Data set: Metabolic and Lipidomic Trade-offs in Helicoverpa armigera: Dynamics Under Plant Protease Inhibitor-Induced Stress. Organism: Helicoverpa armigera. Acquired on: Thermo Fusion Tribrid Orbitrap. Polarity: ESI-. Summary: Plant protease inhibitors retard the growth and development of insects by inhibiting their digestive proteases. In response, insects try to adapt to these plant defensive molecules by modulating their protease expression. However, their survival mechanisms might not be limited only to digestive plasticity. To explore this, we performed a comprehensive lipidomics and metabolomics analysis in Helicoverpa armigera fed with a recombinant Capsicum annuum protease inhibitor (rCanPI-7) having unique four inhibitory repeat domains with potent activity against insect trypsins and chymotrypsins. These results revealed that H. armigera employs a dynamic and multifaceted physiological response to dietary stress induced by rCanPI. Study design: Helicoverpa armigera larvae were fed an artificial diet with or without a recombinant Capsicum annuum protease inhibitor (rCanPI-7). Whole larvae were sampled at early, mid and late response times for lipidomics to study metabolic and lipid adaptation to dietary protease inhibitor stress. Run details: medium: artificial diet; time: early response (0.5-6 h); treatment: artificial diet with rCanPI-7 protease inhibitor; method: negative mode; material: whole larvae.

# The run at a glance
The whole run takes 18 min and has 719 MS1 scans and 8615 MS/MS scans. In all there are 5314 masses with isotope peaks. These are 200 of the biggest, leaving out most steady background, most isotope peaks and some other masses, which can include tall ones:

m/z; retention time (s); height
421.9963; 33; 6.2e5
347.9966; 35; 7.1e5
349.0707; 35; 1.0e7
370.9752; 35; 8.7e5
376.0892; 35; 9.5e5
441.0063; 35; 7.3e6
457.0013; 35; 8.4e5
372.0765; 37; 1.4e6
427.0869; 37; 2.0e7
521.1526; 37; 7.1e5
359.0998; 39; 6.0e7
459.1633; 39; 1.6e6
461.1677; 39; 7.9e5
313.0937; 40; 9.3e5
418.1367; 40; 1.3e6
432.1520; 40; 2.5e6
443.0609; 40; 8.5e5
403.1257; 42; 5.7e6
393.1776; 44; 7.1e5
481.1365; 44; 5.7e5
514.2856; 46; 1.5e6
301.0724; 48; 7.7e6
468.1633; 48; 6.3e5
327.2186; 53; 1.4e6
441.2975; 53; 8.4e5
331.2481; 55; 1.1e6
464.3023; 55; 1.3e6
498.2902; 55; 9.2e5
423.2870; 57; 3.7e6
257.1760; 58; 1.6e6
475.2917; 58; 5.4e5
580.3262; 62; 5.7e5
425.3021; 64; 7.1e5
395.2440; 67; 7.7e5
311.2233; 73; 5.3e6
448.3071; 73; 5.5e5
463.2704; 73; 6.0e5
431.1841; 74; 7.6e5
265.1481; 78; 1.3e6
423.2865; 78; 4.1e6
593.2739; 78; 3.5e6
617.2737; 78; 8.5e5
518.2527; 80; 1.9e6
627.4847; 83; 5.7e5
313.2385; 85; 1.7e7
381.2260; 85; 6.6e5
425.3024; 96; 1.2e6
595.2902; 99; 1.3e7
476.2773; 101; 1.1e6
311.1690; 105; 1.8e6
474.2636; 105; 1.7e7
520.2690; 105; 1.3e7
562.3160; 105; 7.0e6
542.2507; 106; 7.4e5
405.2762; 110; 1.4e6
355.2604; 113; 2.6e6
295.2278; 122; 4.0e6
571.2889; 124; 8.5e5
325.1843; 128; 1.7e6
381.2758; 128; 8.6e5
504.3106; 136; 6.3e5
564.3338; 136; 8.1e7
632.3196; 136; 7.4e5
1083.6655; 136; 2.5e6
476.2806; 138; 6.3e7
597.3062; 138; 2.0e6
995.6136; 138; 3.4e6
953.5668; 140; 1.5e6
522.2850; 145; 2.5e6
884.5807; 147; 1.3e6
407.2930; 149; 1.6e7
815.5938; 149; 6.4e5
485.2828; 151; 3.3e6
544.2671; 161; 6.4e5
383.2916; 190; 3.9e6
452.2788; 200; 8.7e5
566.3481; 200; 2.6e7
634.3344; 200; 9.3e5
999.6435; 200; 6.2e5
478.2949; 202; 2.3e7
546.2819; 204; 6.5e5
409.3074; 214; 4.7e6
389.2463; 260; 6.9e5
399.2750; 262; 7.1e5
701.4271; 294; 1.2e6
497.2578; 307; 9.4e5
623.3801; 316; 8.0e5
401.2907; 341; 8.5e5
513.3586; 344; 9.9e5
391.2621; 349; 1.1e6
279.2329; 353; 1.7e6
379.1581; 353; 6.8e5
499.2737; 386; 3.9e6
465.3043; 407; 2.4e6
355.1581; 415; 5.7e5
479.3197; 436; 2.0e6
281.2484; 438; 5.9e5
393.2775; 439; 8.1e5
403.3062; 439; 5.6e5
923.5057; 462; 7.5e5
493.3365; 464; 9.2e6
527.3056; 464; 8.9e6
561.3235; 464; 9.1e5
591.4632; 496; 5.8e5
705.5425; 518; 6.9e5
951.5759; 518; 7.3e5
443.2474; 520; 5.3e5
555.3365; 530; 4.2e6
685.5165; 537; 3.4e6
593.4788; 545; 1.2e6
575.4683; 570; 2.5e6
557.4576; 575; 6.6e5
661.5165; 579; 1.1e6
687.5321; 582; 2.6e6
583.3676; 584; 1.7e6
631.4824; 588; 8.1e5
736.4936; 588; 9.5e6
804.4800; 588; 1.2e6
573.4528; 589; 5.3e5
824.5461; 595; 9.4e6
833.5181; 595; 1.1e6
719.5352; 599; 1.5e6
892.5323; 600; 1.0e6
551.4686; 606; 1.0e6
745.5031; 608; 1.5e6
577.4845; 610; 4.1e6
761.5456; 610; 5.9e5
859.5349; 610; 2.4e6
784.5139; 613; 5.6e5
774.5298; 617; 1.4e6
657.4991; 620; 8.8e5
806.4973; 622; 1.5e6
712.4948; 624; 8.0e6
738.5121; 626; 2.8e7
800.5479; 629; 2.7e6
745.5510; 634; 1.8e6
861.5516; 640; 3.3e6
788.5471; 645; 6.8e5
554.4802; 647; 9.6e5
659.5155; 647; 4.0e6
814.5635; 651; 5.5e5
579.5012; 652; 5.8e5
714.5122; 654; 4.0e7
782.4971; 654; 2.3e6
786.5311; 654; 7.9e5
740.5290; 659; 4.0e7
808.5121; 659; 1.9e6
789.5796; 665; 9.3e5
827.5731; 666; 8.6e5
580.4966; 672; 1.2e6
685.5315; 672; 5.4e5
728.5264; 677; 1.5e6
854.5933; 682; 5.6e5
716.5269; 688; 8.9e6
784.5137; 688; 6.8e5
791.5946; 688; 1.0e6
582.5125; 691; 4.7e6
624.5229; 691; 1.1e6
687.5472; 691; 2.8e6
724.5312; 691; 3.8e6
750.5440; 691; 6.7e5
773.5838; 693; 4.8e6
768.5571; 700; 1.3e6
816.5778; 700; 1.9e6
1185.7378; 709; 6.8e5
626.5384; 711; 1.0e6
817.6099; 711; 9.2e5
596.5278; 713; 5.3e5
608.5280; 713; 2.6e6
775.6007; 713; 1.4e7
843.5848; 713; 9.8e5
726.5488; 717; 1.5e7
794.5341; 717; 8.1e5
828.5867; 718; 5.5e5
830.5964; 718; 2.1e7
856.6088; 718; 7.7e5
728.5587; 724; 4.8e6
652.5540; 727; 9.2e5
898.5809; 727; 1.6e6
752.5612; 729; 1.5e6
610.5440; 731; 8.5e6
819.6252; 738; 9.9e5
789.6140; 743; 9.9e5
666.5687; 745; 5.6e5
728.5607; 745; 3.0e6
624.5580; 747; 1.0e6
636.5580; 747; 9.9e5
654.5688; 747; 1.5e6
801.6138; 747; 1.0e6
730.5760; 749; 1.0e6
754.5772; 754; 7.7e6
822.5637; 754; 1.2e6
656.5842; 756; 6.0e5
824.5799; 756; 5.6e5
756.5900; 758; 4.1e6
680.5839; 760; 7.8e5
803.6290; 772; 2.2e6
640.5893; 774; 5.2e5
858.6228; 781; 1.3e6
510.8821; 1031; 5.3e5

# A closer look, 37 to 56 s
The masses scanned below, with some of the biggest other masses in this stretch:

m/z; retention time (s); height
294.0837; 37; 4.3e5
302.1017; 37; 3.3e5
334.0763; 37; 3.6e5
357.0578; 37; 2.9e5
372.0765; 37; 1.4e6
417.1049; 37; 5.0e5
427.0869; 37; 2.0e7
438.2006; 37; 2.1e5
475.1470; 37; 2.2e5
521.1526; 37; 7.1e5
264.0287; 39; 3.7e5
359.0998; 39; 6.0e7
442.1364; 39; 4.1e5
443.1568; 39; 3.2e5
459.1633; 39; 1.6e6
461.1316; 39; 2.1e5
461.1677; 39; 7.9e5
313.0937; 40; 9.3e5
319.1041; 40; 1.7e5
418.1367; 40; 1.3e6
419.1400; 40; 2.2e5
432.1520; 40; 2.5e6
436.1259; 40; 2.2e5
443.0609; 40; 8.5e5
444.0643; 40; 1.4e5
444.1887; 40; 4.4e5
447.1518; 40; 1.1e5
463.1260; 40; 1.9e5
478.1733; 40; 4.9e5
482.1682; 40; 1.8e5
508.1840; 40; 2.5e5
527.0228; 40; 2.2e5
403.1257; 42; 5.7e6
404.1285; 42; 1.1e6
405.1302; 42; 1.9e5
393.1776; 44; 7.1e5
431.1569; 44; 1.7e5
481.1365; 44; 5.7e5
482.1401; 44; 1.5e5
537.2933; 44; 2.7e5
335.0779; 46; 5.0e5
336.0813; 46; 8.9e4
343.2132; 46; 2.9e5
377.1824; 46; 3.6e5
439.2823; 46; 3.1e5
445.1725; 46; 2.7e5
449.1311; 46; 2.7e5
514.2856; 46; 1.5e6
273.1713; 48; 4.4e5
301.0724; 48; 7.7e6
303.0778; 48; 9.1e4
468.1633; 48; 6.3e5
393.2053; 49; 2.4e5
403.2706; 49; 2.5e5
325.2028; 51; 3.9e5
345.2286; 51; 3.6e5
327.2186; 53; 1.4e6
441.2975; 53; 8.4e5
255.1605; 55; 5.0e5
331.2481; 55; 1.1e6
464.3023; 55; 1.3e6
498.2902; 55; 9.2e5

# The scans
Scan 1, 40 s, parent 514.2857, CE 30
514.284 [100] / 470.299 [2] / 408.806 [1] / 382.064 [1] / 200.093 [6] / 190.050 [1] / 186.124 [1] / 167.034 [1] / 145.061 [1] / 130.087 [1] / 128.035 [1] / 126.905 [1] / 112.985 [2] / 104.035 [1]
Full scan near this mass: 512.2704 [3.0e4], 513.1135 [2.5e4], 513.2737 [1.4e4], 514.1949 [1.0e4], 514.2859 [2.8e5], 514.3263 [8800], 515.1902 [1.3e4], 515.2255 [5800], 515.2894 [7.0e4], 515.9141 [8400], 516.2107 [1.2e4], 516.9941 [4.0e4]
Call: Unassigned.

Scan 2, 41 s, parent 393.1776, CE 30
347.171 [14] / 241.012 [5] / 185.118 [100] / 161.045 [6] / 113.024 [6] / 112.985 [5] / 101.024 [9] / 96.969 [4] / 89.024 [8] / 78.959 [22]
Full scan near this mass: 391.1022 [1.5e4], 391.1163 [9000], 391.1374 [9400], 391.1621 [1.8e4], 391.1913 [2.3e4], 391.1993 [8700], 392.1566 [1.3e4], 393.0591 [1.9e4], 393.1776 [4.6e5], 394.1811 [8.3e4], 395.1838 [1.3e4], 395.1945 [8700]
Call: Neutral losses: CH2O2 to 347.171. Ion formula probably C17H29O10-.

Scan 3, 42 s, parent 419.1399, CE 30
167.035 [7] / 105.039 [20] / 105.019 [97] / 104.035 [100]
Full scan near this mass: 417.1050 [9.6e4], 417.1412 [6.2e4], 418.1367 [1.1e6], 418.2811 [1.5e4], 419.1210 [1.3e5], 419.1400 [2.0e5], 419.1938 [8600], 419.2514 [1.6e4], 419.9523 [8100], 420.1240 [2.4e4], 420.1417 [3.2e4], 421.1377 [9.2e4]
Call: Formula candidates: C19H23N4O5S- 0.40.

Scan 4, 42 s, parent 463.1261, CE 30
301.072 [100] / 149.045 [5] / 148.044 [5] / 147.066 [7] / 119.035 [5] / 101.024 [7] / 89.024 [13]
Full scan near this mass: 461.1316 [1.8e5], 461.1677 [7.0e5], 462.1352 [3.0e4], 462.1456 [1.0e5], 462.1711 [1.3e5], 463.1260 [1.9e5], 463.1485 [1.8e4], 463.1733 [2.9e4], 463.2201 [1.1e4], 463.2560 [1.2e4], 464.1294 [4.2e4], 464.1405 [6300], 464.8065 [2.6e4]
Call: Neutral losses: C6H10O5 to 301.072. Ion formula probably C22H23O11-.

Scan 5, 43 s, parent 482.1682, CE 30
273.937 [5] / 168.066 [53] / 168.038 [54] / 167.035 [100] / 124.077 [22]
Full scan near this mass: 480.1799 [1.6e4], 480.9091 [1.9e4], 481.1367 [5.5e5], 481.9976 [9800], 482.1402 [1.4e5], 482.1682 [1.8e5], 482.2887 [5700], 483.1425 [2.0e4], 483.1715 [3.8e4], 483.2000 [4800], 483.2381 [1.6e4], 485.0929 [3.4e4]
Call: Unassigned.

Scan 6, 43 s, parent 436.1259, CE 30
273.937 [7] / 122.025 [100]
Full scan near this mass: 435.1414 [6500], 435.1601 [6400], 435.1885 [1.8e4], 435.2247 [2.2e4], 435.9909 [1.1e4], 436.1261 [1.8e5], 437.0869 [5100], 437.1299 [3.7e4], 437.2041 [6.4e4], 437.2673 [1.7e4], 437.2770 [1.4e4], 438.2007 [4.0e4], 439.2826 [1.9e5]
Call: Formula candidates: C20H22NO10- 0.81. The first would be C20H23NO10 as [M-H]-.

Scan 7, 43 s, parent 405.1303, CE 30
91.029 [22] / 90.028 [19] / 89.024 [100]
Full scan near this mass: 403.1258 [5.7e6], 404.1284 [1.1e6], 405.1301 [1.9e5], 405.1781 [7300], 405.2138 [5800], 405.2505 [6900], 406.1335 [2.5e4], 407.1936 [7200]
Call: Ion formula probably C17H23O11-. What was isolated is the M+2 isotope of that ion.

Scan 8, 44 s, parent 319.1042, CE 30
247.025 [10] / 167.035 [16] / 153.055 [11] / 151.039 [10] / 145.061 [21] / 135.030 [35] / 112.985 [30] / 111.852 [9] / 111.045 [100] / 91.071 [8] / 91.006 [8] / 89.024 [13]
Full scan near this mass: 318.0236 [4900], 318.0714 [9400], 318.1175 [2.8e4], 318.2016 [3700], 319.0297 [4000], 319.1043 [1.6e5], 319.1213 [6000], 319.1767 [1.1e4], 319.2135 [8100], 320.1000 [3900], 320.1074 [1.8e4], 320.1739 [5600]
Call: Fragment formulas: 167.035 C8H7O4-, 135.030 C4H7O5-, 111.045 C6H7O2-, 89.024 C3H5O3-. Ion formula probably C13H19O9-.

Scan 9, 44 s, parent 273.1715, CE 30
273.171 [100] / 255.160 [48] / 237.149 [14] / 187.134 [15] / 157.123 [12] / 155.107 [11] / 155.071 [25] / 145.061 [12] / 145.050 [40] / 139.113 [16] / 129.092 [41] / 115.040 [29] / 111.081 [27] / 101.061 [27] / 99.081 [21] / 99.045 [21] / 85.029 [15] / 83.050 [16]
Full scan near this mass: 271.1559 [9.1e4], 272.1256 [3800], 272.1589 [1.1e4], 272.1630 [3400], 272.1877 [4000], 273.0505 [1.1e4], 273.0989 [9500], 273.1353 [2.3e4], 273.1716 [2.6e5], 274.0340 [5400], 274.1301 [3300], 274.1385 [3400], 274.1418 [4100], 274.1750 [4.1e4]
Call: Neutral losses: H2O to 255.160, 2 H2O to 237.149. A weak lead: FA 14:1;O3, C14H26O5, [M-H]-.

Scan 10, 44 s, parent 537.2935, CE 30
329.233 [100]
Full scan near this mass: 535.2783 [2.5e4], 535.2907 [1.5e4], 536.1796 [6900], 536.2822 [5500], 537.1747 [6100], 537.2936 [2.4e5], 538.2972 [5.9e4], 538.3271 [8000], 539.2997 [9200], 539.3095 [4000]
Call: Composition C25H45O12-; not identified further. Another ion of the same compound would help confirm this.

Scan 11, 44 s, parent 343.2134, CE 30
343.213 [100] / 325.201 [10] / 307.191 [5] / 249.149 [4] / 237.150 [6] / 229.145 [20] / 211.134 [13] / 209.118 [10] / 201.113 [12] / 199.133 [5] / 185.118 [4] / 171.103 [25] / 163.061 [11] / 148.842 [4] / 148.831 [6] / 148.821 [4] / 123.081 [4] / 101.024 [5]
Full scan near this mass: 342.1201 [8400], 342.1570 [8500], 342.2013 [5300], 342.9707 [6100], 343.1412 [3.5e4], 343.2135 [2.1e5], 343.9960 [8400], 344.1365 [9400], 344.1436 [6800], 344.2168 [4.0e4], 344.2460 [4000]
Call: Composition C18H31O6-; not identified further.

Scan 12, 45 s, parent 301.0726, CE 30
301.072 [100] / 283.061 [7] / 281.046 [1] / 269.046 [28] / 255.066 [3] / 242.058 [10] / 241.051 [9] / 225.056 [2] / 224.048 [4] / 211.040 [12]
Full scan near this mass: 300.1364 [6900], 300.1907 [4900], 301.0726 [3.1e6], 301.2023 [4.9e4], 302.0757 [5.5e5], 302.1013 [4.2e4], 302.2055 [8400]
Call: Composition C16H13O6-; not identified further.

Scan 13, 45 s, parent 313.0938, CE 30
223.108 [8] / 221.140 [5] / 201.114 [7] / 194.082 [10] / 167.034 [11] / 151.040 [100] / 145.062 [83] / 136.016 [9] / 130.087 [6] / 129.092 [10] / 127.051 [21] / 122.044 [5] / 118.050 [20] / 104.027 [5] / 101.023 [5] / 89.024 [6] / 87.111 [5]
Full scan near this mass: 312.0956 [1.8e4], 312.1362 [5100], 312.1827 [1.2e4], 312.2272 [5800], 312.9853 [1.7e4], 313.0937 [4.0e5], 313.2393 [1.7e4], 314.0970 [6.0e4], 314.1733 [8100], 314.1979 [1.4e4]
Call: Neutral losses: C6H10O4 to 167.034, C6H10O5 to 151.040. Composition C14H17O8-; not identified further. Another ion of the same compound would help confirm this.

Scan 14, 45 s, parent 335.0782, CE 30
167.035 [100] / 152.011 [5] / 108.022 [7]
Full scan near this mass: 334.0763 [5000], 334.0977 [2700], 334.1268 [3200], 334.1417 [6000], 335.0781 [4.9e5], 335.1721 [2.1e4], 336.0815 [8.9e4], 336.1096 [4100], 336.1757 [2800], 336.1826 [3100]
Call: Composition C16H15O8-; not identified further. Class: Benzene and substituted derivatives.

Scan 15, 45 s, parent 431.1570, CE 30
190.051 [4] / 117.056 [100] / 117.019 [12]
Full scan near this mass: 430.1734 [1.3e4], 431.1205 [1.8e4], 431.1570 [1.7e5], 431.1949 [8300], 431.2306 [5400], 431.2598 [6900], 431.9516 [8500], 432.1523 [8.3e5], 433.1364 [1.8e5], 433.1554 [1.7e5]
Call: Likely formula C18H26O9 ([M+HCOO]-, ion C19H27O11-).
Chance of each structure for C18H26O9 [M+HCOO]-: CC(C)C(O)C(=O)OCc1ccc(OC2OC(CO)C(O)C(O)C2O)cc1 (in silico) 0.12 | other 0.88

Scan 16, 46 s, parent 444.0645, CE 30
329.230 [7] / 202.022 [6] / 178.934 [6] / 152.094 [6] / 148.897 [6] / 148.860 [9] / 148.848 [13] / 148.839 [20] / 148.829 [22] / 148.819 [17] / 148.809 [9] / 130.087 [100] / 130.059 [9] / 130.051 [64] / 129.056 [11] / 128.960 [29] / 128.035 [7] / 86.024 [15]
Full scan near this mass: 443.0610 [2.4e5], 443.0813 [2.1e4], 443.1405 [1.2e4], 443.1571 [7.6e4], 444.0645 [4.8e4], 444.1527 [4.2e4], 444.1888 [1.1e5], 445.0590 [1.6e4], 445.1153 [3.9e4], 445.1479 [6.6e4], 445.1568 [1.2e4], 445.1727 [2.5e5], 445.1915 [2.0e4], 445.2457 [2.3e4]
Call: Unknown. The spectrum may be mixed.

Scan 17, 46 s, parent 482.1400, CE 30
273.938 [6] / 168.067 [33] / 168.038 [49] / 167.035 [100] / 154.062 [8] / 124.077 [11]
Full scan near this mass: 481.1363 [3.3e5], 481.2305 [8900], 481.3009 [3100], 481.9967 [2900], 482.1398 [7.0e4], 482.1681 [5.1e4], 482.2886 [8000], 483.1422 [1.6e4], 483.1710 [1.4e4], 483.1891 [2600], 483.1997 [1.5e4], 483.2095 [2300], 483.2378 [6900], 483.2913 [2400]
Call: Likely formula C22H26O12 ([M-H]-, ion C22H25O12-). What was isolated is the M+1 isotope of that ion.

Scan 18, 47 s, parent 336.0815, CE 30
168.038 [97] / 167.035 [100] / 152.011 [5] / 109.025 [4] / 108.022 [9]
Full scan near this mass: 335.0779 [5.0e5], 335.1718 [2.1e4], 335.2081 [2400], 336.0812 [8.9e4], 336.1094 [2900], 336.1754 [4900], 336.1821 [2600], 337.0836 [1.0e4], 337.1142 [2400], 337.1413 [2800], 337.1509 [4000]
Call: Composition C16H15O8-; not identified further. What was isolated is the M+1 isotope of that ion.

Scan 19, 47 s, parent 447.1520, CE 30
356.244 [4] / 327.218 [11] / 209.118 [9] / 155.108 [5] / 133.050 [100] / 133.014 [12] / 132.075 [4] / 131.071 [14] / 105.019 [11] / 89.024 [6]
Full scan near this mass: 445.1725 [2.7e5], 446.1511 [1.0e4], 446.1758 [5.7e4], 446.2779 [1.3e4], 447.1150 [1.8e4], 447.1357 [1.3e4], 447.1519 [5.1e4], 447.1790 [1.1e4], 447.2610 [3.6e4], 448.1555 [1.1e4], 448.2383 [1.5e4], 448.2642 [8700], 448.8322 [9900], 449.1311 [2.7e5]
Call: Ion formula probably C19H27O12-. The spectrum may be mixed.

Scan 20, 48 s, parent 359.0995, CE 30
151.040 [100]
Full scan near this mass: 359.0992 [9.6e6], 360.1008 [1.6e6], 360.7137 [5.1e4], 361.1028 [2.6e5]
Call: Tentatively COC(=O)c1ccc(OC2OC(CO)C(O)C(O)C2O)cc1 or a related isomer (C14H18O8, [M+HCOO]-).

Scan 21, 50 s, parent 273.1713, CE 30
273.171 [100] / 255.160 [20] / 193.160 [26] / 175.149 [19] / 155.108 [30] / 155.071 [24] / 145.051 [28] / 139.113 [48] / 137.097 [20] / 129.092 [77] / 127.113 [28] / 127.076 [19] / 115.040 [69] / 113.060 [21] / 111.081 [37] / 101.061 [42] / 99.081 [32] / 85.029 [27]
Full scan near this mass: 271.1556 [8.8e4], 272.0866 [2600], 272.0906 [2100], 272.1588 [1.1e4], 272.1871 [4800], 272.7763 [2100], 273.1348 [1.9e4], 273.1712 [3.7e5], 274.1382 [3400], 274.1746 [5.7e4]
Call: Neutral losses: H2O to 255.160, C6H10O4 to 127.113. Assigned product ions: 139.113 C9H15O-, 129.092 C7H13O2-, 115.040 C5H7O3-, 111.081 C7H11O-, 101.061 C5H9O2-, 99.081 C6H11O-. A weak lead: FA 14:1;O3, C14H26O5, [M-H]-.

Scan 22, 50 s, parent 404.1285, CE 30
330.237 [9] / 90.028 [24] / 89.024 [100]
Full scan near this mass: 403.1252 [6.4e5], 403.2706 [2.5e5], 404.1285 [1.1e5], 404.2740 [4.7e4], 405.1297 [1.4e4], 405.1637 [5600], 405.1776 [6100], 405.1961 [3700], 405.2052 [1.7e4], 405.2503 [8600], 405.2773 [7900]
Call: Composition C17H23O11-; not identified further. What was isolated is the M+1 isotope of that ion.

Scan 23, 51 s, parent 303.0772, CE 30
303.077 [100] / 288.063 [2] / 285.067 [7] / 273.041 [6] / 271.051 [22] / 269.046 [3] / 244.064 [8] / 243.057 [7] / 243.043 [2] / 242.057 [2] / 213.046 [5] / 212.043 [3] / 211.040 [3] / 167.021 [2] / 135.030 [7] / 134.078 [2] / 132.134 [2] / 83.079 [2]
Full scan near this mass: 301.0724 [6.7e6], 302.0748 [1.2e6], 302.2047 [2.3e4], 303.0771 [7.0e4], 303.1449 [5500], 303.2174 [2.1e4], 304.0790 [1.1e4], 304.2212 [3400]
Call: Neutral losses: H2O to 285.067, CH4O to 271.051, C2H4O2 to 243.057. Formula candidates: C9H21O7P2- 0.63; C10H15N4O5S- 0.37. The first would be C9H22O7P2 as [M-H]-.

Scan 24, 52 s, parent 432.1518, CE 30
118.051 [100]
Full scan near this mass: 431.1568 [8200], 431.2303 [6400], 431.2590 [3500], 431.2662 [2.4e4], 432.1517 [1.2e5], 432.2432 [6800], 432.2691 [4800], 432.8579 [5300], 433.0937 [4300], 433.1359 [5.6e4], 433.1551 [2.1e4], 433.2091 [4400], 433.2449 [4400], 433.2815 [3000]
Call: Formula candidates: C21H27N3O3PS- 0.14.

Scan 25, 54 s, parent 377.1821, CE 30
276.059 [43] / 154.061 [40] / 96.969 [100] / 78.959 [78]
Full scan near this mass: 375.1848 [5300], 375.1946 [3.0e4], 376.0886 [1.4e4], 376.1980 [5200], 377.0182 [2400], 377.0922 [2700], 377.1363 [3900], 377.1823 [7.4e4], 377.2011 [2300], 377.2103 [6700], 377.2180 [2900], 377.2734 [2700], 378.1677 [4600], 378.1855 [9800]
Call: Composition C17H29O9-; not identified further. A better scan would help confirm this. Much of the strong signal is not assigned to this ion.

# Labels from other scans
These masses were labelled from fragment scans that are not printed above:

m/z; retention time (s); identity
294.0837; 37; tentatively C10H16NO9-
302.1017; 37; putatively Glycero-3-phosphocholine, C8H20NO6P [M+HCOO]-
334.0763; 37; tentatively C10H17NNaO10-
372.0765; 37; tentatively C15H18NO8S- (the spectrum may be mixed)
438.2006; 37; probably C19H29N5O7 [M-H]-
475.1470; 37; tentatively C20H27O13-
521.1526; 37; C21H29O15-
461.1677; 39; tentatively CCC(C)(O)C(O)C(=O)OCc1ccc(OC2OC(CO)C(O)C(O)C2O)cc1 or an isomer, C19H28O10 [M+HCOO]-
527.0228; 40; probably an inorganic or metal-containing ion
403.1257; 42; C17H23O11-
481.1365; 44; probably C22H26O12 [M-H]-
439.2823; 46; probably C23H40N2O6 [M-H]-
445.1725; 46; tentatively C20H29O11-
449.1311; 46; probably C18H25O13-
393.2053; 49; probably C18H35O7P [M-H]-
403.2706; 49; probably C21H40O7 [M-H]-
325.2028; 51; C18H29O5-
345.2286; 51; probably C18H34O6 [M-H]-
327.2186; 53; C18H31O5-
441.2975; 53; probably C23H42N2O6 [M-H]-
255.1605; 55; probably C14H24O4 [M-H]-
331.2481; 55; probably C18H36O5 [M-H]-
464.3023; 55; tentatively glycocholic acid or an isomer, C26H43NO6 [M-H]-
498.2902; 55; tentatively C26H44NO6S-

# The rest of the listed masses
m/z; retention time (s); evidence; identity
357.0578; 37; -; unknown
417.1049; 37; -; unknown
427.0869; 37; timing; probably [M+HCOO+HCOONa]- of the molecule that gives 359.0998 (tentatively COC(=O)c1ccc(OC2OC(CO)C(O)C(O)C2O)cc1 or an isomer)
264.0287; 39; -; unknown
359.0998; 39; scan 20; tentatively COC(=O)c1ccc(OC2OC(CO)C(O)C(O)C2O)cc1 or an isomer, C14H18O8 [M+HCOO]-
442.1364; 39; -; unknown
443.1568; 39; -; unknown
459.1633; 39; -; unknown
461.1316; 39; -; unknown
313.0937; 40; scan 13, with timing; probably [M-H]- of the molecule that gives 359.0998 (tentatively COC(=O)c1ccc(OC2OC(CO)C(O)C(O)C2O)cc1 or an isomer)
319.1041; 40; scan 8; tentatively C13H19O9-
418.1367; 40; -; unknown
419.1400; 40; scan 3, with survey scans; probably an isotope peak of 418.1367
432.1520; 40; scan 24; unknown
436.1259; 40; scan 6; unknown
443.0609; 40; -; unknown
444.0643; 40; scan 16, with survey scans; probably an isotope peak of 443.0609
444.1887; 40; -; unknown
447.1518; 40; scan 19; tentatively C19H27O12- (the spectrum may be mixed)
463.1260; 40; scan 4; tentatively C22H23O11-
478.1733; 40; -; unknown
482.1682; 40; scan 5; unknown
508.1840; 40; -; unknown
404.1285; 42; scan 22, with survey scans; probably an isotope peak of 403.1257
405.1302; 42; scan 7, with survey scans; probably an isotope peak of 403.1257
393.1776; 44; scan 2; tentatively C17H29O10-
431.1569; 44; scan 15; probably C18H26O9 [M+HCOO]-
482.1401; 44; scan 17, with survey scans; probably an isotope peak of 481.1365
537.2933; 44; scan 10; probably C25H45O12-
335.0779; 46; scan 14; C16H15O8-
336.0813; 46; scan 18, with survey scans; probably an isotope peak of 335.0779
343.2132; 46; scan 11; C18H31O6-
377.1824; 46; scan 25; probably C17H29O9- (the spectrum may be mixed)
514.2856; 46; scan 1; unknown
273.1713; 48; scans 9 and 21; tentatively FA 14:1;O3, C14H26O5 [M-H]-
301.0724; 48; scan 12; C16H13O6-
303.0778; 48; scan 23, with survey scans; probably an isotope peak of 301.0724
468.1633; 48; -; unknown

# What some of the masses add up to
- At 39 s, 3 masses probably come from one molecule, tentatively COC(=O)c1ccc(OC2OC(CO)C(O)C(O)C2O)cc1 or an isomer (C14H18O8): 359.0998 [M+HCOO]-, 313.0937 [M-H]- and 427.0869 [M+HCOO+HCOONa]-.